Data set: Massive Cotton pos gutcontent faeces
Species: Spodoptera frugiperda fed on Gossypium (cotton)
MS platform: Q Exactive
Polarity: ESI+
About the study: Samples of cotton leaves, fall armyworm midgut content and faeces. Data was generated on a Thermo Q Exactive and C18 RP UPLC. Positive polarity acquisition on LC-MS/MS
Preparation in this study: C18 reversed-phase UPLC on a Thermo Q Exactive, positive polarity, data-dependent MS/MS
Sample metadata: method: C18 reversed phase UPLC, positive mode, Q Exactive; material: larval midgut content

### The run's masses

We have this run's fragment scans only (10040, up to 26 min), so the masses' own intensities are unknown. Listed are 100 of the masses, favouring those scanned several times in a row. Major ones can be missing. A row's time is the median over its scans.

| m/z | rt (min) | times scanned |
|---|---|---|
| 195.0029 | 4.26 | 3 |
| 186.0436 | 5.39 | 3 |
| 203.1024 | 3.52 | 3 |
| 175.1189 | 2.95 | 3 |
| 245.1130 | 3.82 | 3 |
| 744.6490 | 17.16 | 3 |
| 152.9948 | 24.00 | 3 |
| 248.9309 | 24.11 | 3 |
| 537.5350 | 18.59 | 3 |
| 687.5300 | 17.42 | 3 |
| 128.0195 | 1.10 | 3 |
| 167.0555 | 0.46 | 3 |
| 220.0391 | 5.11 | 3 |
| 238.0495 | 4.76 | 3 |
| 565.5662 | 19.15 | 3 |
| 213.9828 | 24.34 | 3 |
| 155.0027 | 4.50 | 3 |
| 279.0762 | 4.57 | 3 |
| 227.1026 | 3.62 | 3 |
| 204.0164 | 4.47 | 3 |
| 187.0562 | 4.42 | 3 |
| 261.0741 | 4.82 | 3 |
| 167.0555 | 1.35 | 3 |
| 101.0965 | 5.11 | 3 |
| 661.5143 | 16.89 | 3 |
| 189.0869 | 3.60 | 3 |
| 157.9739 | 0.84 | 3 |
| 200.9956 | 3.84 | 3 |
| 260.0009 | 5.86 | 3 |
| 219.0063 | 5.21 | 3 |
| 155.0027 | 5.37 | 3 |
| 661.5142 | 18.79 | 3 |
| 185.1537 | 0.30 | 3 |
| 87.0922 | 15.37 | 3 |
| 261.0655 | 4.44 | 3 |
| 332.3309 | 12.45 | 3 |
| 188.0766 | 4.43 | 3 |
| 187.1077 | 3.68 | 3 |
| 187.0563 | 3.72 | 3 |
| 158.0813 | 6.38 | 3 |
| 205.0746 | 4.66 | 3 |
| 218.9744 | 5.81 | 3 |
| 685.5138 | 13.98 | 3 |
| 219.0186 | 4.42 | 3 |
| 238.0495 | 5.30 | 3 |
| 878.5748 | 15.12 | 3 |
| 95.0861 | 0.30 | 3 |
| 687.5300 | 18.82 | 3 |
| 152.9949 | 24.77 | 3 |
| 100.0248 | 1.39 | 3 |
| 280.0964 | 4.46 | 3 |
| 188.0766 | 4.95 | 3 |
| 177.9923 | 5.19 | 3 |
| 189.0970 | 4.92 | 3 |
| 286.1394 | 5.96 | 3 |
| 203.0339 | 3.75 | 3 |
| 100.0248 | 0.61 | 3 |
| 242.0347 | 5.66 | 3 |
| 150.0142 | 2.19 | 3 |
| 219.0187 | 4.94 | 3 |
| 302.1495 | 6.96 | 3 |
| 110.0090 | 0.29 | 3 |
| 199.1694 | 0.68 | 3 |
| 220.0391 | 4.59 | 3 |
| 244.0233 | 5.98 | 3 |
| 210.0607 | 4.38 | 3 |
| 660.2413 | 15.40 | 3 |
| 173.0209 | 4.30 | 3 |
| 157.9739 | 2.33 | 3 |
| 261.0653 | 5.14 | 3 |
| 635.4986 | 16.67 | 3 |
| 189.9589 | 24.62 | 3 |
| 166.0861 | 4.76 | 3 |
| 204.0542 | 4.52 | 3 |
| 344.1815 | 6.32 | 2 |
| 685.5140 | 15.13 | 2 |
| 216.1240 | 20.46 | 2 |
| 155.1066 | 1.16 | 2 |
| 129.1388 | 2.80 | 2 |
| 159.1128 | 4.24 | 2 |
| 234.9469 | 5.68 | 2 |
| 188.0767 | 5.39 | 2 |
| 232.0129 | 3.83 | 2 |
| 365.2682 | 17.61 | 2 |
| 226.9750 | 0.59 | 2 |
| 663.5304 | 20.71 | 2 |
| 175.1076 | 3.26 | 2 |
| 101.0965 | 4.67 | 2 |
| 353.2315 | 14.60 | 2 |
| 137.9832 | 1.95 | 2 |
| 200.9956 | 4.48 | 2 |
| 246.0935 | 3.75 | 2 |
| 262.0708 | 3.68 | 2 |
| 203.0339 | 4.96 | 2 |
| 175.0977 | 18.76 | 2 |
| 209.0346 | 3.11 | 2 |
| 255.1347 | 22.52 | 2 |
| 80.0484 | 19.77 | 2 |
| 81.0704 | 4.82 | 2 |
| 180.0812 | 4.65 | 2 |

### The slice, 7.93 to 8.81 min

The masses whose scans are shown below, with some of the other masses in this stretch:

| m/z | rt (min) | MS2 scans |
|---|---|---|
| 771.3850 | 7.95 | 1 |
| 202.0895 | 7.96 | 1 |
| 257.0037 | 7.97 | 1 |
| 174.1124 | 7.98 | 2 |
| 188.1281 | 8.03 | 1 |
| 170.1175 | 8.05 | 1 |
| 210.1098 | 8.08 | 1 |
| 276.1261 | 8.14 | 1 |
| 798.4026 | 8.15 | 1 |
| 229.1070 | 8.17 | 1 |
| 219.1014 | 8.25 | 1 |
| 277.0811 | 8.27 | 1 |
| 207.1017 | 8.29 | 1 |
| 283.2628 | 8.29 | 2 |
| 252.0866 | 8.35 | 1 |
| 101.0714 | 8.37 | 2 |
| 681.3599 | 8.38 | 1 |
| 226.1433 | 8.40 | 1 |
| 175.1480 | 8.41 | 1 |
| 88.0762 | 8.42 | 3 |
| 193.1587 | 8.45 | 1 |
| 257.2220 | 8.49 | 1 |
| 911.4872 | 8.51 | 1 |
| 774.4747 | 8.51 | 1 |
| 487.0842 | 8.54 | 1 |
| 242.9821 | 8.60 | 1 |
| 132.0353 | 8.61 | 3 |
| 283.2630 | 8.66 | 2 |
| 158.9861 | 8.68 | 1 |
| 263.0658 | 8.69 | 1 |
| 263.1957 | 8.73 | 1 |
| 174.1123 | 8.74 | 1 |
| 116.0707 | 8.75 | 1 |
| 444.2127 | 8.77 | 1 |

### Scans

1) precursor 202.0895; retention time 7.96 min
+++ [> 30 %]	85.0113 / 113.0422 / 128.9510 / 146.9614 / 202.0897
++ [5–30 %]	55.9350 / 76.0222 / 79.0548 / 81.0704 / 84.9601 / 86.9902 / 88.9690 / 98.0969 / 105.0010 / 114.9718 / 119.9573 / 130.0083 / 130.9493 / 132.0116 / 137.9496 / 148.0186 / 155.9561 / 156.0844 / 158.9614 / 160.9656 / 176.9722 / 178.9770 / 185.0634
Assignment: Probably not a sample metabolite as such: iron adduct ion, FeC8H20NO+.

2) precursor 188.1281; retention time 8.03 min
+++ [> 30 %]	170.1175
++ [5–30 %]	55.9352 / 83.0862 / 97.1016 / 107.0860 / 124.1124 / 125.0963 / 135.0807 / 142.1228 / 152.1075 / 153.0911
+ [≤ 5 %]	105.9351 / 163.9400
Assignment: Tentatively 9-amino-9-oxononanoic acid, NC(=O)CCCCCCCC(=O)O (C9H17NO3, [M+H]+). Class: Fatty Acyls.
Peak formulas, by exact mass: 83.0862 = C6H11+; 97.1016 = C7H13+ (loss of C2H5NO3); 107.0860 = C8H11+; 124.1124 = C8H14N+ (loss of CH2O2 + H2O); 125.0963 = C8H13O+ (loss of CH5NO2); 135.0807 = C9H11O+ (loss of 2 H2O + NH3); 142.1228 = C8H16NO+ (loss of CH2O2); 152.1075 = C9H14NO+ (loss of 2 H2O); 153.0911 = C9H13O2+ (loss of H2O + NH3); 170.1175 = C9H16NO2+ (loss of H2O)
Structure candidates for C9H17NO3 [M+H]+, most likely first: 9-amino-9-oxononanoic acid, NC(=O)CCCCCCCC(=O)O (0.51); 8-amino-7-oxononanoic acid, CC(N)C(=O)CCCCCC(=O)O (0.07); 8-amino-2-methyl-8-oxooctanoic acid, CC(CCCCCC(N)=O)C(=O)O (0.05); not listed (0.37)

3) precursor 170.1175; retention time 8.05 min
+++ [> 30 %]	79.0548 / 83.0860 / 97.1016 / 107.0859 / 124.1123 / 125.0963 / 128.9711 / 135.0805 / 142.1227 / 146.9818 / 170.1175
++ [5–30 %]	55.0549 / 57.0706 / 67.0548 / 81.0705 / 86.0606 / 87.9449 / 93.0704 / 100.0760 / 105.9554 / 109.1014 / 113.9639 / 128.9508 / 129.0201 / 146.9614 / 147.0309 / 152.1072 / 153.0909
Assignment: Comes out with scan 2, and the two masses fit one molecule, C9H17NO3, as [M+H]+ there and [M+H-H2O]+ here. That would make the ion C9H16NO2+.
Peak formulas, by exact mass: 55.0549 = C4H7+; 57.0706 = C4H9+; 67.0548 = C5H7+; 79.0548 = C6H7+ (loss of C3H9NO2); 81.0705 = C6H9+ (loss of C3H7NO2); 83.0860 = C6H11+ (loss of C3H5NO2); 86.0606 = C4H8NO+ (loss of C5H8O); 93.0704 = C7H9+ (loss of C2H7NO2); 97.1016 = C7H13+ (loss of C2H3NO2); 100.0760 = C5H10NO+ (loss of C4H6O); 107.0859 = C8H11+ (loss of CH5NO2); 109.1014 = C8H13+ (loss of CH3NO2); 124.1123 = C8H14N+ (loss of CH2O2); 125.0963 = C8H13O+ (loss of CH3NO); 135.0805 = C9H11O+ (loss of H2O + NH3); 142.1227 = C8H16NO+ (loss of CO); 152.1072 = C9H14NO+ (loss of H2O); 153.0909 = C9H13O2+ (loss of NH3); 170.1175 = C9H16NO2+ precursor

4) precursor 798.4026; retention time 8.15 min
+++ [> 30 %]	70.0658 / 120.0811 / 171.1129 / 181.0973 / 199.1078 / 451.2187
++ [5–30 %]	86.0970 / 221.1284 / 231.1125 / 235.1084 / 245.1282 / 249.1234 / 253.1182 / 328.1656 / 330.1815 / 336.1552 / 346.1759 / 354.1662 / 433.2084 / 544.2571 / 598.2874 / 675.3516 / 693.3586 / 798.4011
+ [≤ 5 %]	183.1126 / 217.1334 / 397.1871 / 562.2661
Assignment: Fragments with one fitting formula: 120.0811 C8H10N+, 86.0970 C5H12N+, 70.0658 C4H8N+. Often a marker: 120.0811 (phenylalanine immonium), 86.0970 (leucine or isoleucine immonium), 70.0658 (proline immonium); isomers are possible. Formula: undetermined. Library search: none.

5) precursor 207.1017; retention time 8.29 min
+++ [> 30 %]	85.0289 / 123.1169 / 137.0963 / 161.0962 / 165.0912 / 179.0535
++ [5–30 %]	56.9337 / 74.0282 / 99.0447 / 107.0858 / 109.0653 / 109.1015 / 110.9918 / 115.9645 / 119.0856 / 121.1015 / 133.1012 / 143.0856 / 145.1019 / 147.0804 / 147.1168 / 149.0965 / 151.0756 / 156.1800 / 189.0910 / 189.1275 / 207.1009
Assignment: Composition C12H15O3+; not identified further.
Peak formulas, by exact mass: 85.0289 = C4H5O2+; 99.0447 = C5H7O2+; 107.0858 = C8H11+; 109.0653 = C7H9O+ (loss of C5H6O2); 109.1015 = C8H13+ (loss of C4H2O3); 119.0856 = C9H11+ (loss of C3H4O3); 121.1015 = C9H13+ (loss of C3H2O3); 123.1169 = C9H15+ (loss of C3O3); 133.1012 = C10H13+ (loss of C2H2O3); 137.0963 = C9H13O+ (loss of C3H2O2); 143.0856 = C11H11+ (loss of CH2O2 + H2O); 145.1019 = C11H13+ (loss of CH2O3); 147.0804 = C10H11O+ (loss of C2H4O2); 149.0965 = C10H13O+ (loss of C2H2O2); 151.0756 = C9H11O2+ (loss of C3H4O); 161.0962 = C11H13O+ (loss of CH2O2); 165.0912 = C10H13O2+ (loss of C2H2O); 189.0910 = C12H13O2+ (loss of H2O); 207.1009 = C12H15O3+ precursor

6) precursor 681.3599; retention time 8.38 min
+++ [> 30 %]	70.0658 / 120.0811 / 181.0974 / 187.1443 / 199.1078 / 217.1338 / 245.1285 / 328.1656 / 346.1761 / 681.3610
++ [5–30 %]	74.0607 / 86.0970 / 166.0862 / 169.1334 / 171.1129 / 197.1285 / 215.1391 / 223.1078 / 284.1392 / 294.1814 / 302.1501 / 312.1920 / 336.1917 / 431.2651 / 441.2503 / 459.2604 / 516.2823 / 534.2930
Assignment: C35H49N6O8+; most likely C35H48N6O8 as [M+H]+. No structure assigned. Class: Polypeptides.
Peak formulas, by exact mass: 70.0658 = C4H8N+; 74.0607 = C3H8NO+; 86.0970 = C5H12N+; 120.0811 = C8H10N+; 166.0862 = C9H12NO2+; 169.1334 = C9H17N2O+; 171.1129 = C8H15N2O2+; 181.0974 = C9H13N2O2+; 187.1443 = C9H19N2O2+; 197.1285 = C10H17N2O2+; 199.1078 = C9H15N2O3+; 215.1391 = C10H19N2O3+; 217.1338 = C13H17N2O+; 223.1078 = C11H15N2O3+; 245.1285 = C14H17N2O2+; 284.1392 = C16H18N3O2+; 294.1814 = C15H24N3O3+; 302.1501 = C16H20N3O3+; 312.1920 = C15H26N3O4+; 328.1656 = C18H22N3O3+; 346.1761 = C18H24N3O4+; 459.2604 = C24H35N4O5+; 516.2823 = C26H38N5O6+; 534.2930 = C26H40N5O7+; 681.3610 = C35H49N6O8+ precursor

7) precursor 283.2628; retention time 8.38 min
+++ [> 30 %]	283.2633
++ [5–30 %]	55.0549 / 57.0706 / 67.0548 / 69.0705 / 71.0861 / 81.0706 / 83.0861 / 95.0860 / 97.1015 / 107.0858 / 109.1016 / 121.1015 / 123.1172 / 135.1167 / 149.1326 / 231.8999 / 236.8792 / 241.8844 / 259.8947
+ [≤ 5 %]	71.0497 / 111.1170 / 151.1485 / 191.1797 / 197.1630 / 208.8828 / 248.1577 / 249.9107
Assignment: C18H35O2+; most likely C18H34O2 as [M+H]+. No structure assigned.
Peak formulas, by exact mass: 55.0549 = C4H7+; 57.0706 = C4H9+; 67.0548 = C5H7+; 69.0705 = C5H9+; 71.0497 = C4H7O+; 71.0861 = C5H11+; 81.0706 = C6H9+; 83.0861 = C6H11+; 95.0860 = C7H11+; 97.1015 = C7H13+; 107.0858 = C8H11+; 109.1016 = C8H13+; 111.1170 = C8H15+; 121.1015 = C9H13+; 123.1172 = C9H15+; 135.1167 = C10H15+; 149.1326 = C11H17+; 151.1485 = C11H19+; 283.2633 = C18H35O2+ precursor

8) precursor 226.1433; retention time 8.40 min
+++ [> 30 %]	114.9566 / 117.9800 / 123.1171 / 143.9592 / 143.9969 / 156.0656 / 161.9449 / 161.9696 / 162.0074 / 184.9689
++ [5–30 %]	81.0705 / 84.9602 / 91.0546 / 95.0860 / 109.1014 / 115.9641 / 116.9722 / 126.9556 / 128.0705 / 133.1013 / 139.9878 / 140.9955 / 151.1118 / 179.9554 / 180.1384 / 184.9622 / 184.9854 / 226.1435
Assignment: Best ion formula, uncertain: C12H20NO3+. Some main peaks are unassigned, so the spectrum may be mixed.

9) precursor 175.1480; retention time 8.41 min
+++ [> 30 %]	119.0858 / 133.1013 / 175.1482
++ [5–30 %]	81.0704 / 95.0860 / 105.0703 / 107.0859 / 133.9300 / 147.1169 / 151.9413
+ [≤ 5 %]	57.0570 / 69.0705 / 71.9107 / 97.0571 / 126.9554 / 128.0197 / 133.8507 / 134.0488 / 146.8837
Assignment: Composition C13H19+; not identified further.
Peak formulas, by exact mass: 69.0705 = C5H9+; 81.0704 = C6H9+ (loss of C7H10); 95.0860 = C7H11+ (loss of C6H8); 105.0703 = C8H9+ (loss of C5H10); 107.0859 = C8H11+ (loss of C5H8); 119.0858 = C9H11+ (loss of C4H8); 133.1013 = C10H13+ (loss of C3H6); 147.1169 = C11H15+ (loss of C2H4); 175.1482 = C13H19+ precursor
Structure candidates for C13H20O [M+H-H2O]+, most likely first: 2,5,5-trimethyl-1,3,6,7-tetrahydronaphthalen-2-ol, CC1(O)CC=C2C(=CCCC2(C)C)C1 (0.12); CC1=CC2=CC(O)CC(C)(C)C2CC1 (in silico) (0.03); not listed (0.85)

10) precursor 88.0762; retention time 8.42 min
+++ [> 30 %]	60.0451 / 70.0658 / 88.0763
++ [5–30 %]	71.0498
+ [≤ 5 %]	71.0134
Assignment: C4H10NO+; most likely C4H9NO as [M+H]+. No structure assigned.
Peak formulas, by exact mass: 60.0451 = C2H6NO+ (loss of C2H4); 70.0658 = C4H8N+ (loss of H2O); 71.0498 = C4H7O+ (loss of NH3); 88.0763 = C4H10NO+ precursor
Structure candidates for C4H9NO [M+H]+, most likely first: N-ethylacetamide, CCNC(C)=O (0.43); 3-methylazetidin-2-ol, CC1CNC1O (0.06); 1-methylazetidin-2-ol, CN1CCC1O (0.06); 2-methylazetidin-2-ol, CC1(O)CCN1 (0.04); not listed (0.41)

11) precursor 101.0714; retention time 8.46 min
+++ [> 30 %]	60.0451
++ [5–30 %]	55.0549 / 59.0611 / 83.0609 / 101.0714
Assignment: Composition C4H9N2O+; not identified further.
Peak formulas, by exact mass: 59.0611 = C2H7N2+ (loss of C2H2O); 60.0451 = C2H6NO+ (loss of C2H3N); 83.0609 = C4H7N2+ (loss of H2O); 101.0714 = C4H9N2O+ precursor

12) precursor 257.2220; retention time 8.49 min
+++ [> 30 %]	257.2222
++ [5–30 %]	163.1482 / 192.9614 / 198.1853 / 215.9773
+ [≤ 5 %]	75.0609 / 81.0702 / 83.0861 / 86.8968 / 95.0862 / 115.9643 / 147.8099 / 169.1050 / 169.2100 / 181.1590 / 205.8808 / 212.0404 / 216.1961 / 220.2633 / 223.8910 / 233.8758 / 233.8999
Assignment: Fragments with one fitting formula: 95.0862 C7H11+, 83.0861 C6H11+, 81.0702 C6H9+. Formula: undetermined. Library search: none.

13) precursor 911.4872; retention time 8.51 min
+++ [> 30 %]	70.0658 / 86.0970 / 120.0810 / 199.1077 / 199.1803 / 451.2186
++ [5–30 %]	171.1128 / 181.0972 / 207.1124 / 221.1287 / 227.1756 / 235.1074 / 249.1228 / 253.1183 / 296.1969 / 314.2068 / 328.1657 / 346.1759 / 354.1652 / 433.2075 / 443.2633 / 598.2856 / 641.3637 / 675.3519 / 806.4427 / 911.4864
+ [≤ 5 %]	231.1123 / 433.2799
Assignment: Best ion formula, uncertain: C45H67N8O12+.
Peak formulas, by exact mass: 70.0658 = C4H8N+; 86.0970 = C5H12N+; 120.0810 = C8H10N+; 171.1128 = C8H15N2O2+; 181.0972 = C9H13N2O2+; 199.1077 = C9H15N2O3+; 199.1803 = C11H23N2O+; 221.1287 = C12H17N2O2+; 227.1756 = C12H23N2O2+; 253.1183 = C12H17N2O4+; 296.1969 = C15H26N3O3+; 314.2068 = C13H26N6O3+•; 328.1657 = C18H22N3O3+; 433.2075 = C20H33O10+; 443.2633 = C19H35N6O6+; 911.4864 = C45H67N8O12+ precursor

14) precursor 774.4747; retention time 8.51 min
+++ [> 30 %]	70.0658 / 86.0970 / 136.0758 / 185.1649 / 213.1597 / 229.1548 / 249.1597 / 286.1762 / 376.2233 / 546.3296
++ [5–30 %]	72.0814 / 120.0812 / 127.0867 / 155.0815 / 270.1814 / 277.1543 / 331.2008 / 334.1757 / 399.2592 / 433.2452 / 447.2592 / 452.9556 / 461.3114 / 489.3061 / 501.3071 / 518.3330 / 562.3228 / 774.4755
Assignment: C39H64N7O9+; most likely C39H63N7O9 as [M+H]+. No structure assigned.
Peak formulas, by exact mass: 70.0658 = C4H8N+; 72.0814 = C4H10N+; 86.0970 = C5H12N+; 120.0812 = C8H10N+; 127.0867 = C6H11N2O+; 136.0758 = C8H10NO+; 155.0815 = C7H11N2O2+; 185.1649 = C10H21N2O+; 213.1597 = C11H21N2O2+; 229.1548 = C11H21N2O3+; 249.1597 = C14H21N2O2+; 270.1814 = C13H24N3O3+; 277.1543 = C13H19N5O2+•; 286.1762 = C13H24N3O4+; 376.2233 = C20H30N3O4+; 399.2592 = C18H39O9+; 546.3296 = C28H44N5O6+; 774.4755 = C39H64N7O9+ precursor

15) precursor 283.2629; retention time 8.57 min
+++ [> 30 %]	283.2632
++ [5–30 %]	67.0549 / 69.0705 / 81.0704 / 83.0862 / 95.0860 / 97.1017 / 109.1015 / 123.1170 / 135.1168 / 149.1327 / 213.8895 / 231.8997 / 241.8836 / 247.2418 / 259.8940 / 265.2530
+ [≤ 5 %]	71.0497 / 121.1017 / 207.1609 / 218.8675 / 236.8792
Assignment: C18H35O2+; most likely C18H34O2 as [M+H]+. No structure assigned.
Peak formulas, by exact mass: 67.0549 = C5H7+; 69.0705 = C5H9+; 71.0497 = C4H7O+; 81.0704 = C6H9+; 83.0862 = C6H11+; 95.0860 = C7H11+; 97.1017 = C7H13+; 109.1015 = C8H13+; 121.1017 = C9H13+; 123.1170 = C9H15+; 135.1168 = C10H15+; 149.1327 = C11H17+; 247.2418 = C18H31+ (loss of 2 H2O); 265.2530 = C18H33O+ (loss of H2O); 283.2632 = C18H35O2+ precursor

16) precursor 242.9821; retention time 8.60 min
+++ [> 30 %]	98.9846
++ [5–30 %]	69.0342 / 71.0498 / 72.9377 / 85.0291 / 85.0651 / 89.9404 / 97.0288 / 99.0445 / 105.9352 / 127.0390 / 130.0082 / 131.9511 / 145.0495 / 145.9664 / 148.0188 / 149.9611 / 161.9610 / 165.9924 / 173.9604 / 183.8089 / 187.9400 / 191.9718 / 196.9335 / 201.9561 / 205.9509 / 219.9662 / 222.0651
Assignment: Reads as inorganic or metal-containing ion.

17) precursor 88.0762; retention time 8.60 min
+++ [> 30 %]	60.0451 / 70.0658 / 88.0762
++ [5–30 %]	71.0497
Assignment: C4H10NO+; most likely C4H9NO as [M+H]+. No structure assigned.
Peak formulas, by exact mass: 60.0451 = C2H6NO+ (loss of C2H4); 70.0658 = C4H8N+ (loss of H2O); 71.0497 = C4H7O+ (loss of NH3); 88.0762 = C4H10NO+ precursor
Structure candidates for C4H9NO [M+H]+, most likely first: N-ethylacetamide, CCNC(C)=O (0.43); 3-methylazetidin-2-ol, CC1CNC1O (0.06); 1-methylazetidin-2-ol, CN1CCC1O (0.06); 2-methylazetidin-2-ol, CC1(O)CCN1 (0.04); not listed (0.41)

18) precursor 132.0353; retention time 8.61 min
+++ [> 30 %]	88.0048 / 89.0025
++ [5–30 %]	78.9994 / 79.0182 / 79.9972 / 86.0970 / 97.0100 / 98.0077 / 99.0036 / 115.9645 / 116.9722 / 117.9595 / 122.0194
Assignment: Formula: undetermined. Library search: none.

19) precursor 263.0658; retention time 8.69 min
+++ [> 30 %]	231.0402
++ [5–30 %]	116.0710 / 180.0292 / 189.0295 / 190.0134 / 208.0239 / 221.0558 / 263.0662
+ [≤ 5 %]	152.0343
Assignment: Best ion formula, uncertain: C12H11N2O5+.
Peak formulas, by exact mass: 152.0343 = C7H6NO3+; 180.0292 = C8H6NO4+ (loss of C4H5NO); 189.0295 = C9H5N2O3+ (loss of C3H6O2); 208.0239 = C9H6NO5+ (loss of C3H5N); 221.0558 = C10H9N2O4+ (loss of C2H2O); 231.0402 = C11H7N2O4+ (loss of CH4O); 263.0662 = C12H11N2O5+ precursor

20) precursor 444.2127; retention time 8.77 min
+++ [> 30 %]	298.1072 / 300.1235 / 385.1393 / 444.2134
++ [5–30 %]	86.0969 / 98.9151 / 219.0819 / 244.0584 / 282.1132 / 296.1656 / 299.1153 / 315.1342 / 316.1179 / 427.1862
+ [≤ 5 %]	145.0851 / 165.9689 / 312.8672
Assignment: Best ion formula, uncertain: C23H30N3O6+.
Peak formulas, by exact mass: 86.0969 = C5H12N+; 219.0819 = C16H11O+; 282.1132 = C17H16NO3+; 296.1656 = C19H22NO2+; 298.1072 = C17H16NO4+; 300.1235 = C17H18NO4+; 315.1342 = C17H19N2O4+; 316.1179 = C17H18NO5+; 385.1393 = C20H21N2O6+ (loss of C3H9N); 427.1862 = C23H27N2O6+ (loss of NH3); 444.2134 = C23H30N3O6+ precursor

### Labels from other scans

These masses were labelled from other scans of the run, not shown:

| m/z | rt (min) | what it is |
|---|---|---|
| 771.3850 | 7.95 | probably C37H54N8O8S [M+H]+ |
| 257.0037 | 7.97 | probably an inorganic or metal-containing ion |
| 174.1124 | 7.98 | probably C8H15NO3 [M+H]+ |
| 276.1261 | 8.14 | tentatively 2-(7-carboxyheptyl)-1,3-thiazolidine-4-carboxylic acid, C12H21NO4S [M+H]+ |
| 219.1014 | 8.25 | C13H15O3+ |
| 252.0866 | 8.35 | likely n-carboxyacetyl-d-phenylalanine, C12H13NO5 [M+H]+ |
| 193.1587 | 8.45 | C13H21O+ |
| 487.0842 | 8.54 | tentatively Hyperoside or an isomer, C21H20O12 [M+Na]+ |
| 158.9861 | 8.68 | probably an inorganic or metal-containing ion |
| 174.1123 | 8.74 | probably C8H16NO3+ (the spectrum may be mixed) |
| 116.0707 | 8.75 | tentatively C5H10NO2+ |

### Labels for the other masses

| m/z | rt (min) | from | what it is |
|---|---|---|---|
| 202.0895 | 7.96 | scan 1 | probably an iron adduct ion |
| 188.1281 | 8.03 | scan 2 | tentatively 9-amino-9-oxononanoic acid, C9H17NO3 [M+H]+ |
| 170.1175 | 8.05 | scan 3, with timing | probably [M+H-H2O]+ of the molecule that gives 188.1281 (tentatively 9-amino-9-oxononanoic acid) |
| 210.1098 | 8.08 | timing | probably [M+Na]+ of the molecule that gives 188.1281 (tentatively 9-amino-9-oxononanoic acid) |
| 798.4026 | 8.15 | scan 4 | not assigned |
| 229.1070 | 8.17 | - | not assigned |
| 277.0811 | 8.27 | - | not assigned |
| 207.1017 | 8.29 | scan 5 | C12H15O3+ |
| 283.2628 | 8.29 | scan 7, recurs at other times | probably C18H34O2 [M+H]+ (perhaps background, or a peak's tail) |
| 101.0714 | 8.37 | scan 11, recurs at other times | C4H9N2O+ (perhaps background, or a peak's tail) |
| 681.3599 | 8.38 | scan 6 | probably C35H48N6O8 [M+H]+ |
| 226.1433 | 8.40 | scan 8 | tentatively C12H20NO3+ (the spectrum may be mixed) |
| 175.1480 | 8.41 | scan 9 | C13H19+ |
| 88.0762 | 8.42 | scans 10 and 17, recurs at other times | probably C4H9NO [M+H]+ (perhaps background, or a peak's tail) |
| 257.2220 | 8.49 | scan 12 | not assigned |
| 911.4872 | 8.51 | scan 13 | tentatively C45H67N8O12+ |
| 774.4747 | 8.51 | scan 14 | probably C39H63N7O9 [M+H]+ |
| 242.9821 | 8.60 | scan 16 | probably an inorganic or metal-containing ion |
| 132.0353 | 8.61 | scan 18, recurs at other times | not assigned (perhaps background, or a peak's tail) |
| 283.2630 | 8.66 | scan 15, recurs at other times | probably C18H34O2 [M+H]+ (perhaps background, or a peak's tail) |
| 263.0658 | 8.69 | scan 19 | tentatively C12H11N2O5+ |
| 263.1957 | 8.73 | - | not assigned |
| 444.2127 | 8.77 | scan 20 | tentatively C23H30N3O6+ |

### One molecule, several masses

- At 8.03 min, 3 masses probably come from one molecule, tentatively 9-amino-9-oxononanoic acid (C9H17NO3): 188.1281 [M+H]+, 210.1098 [M+Na]+ and 170.1175 [M+H-H2O]+.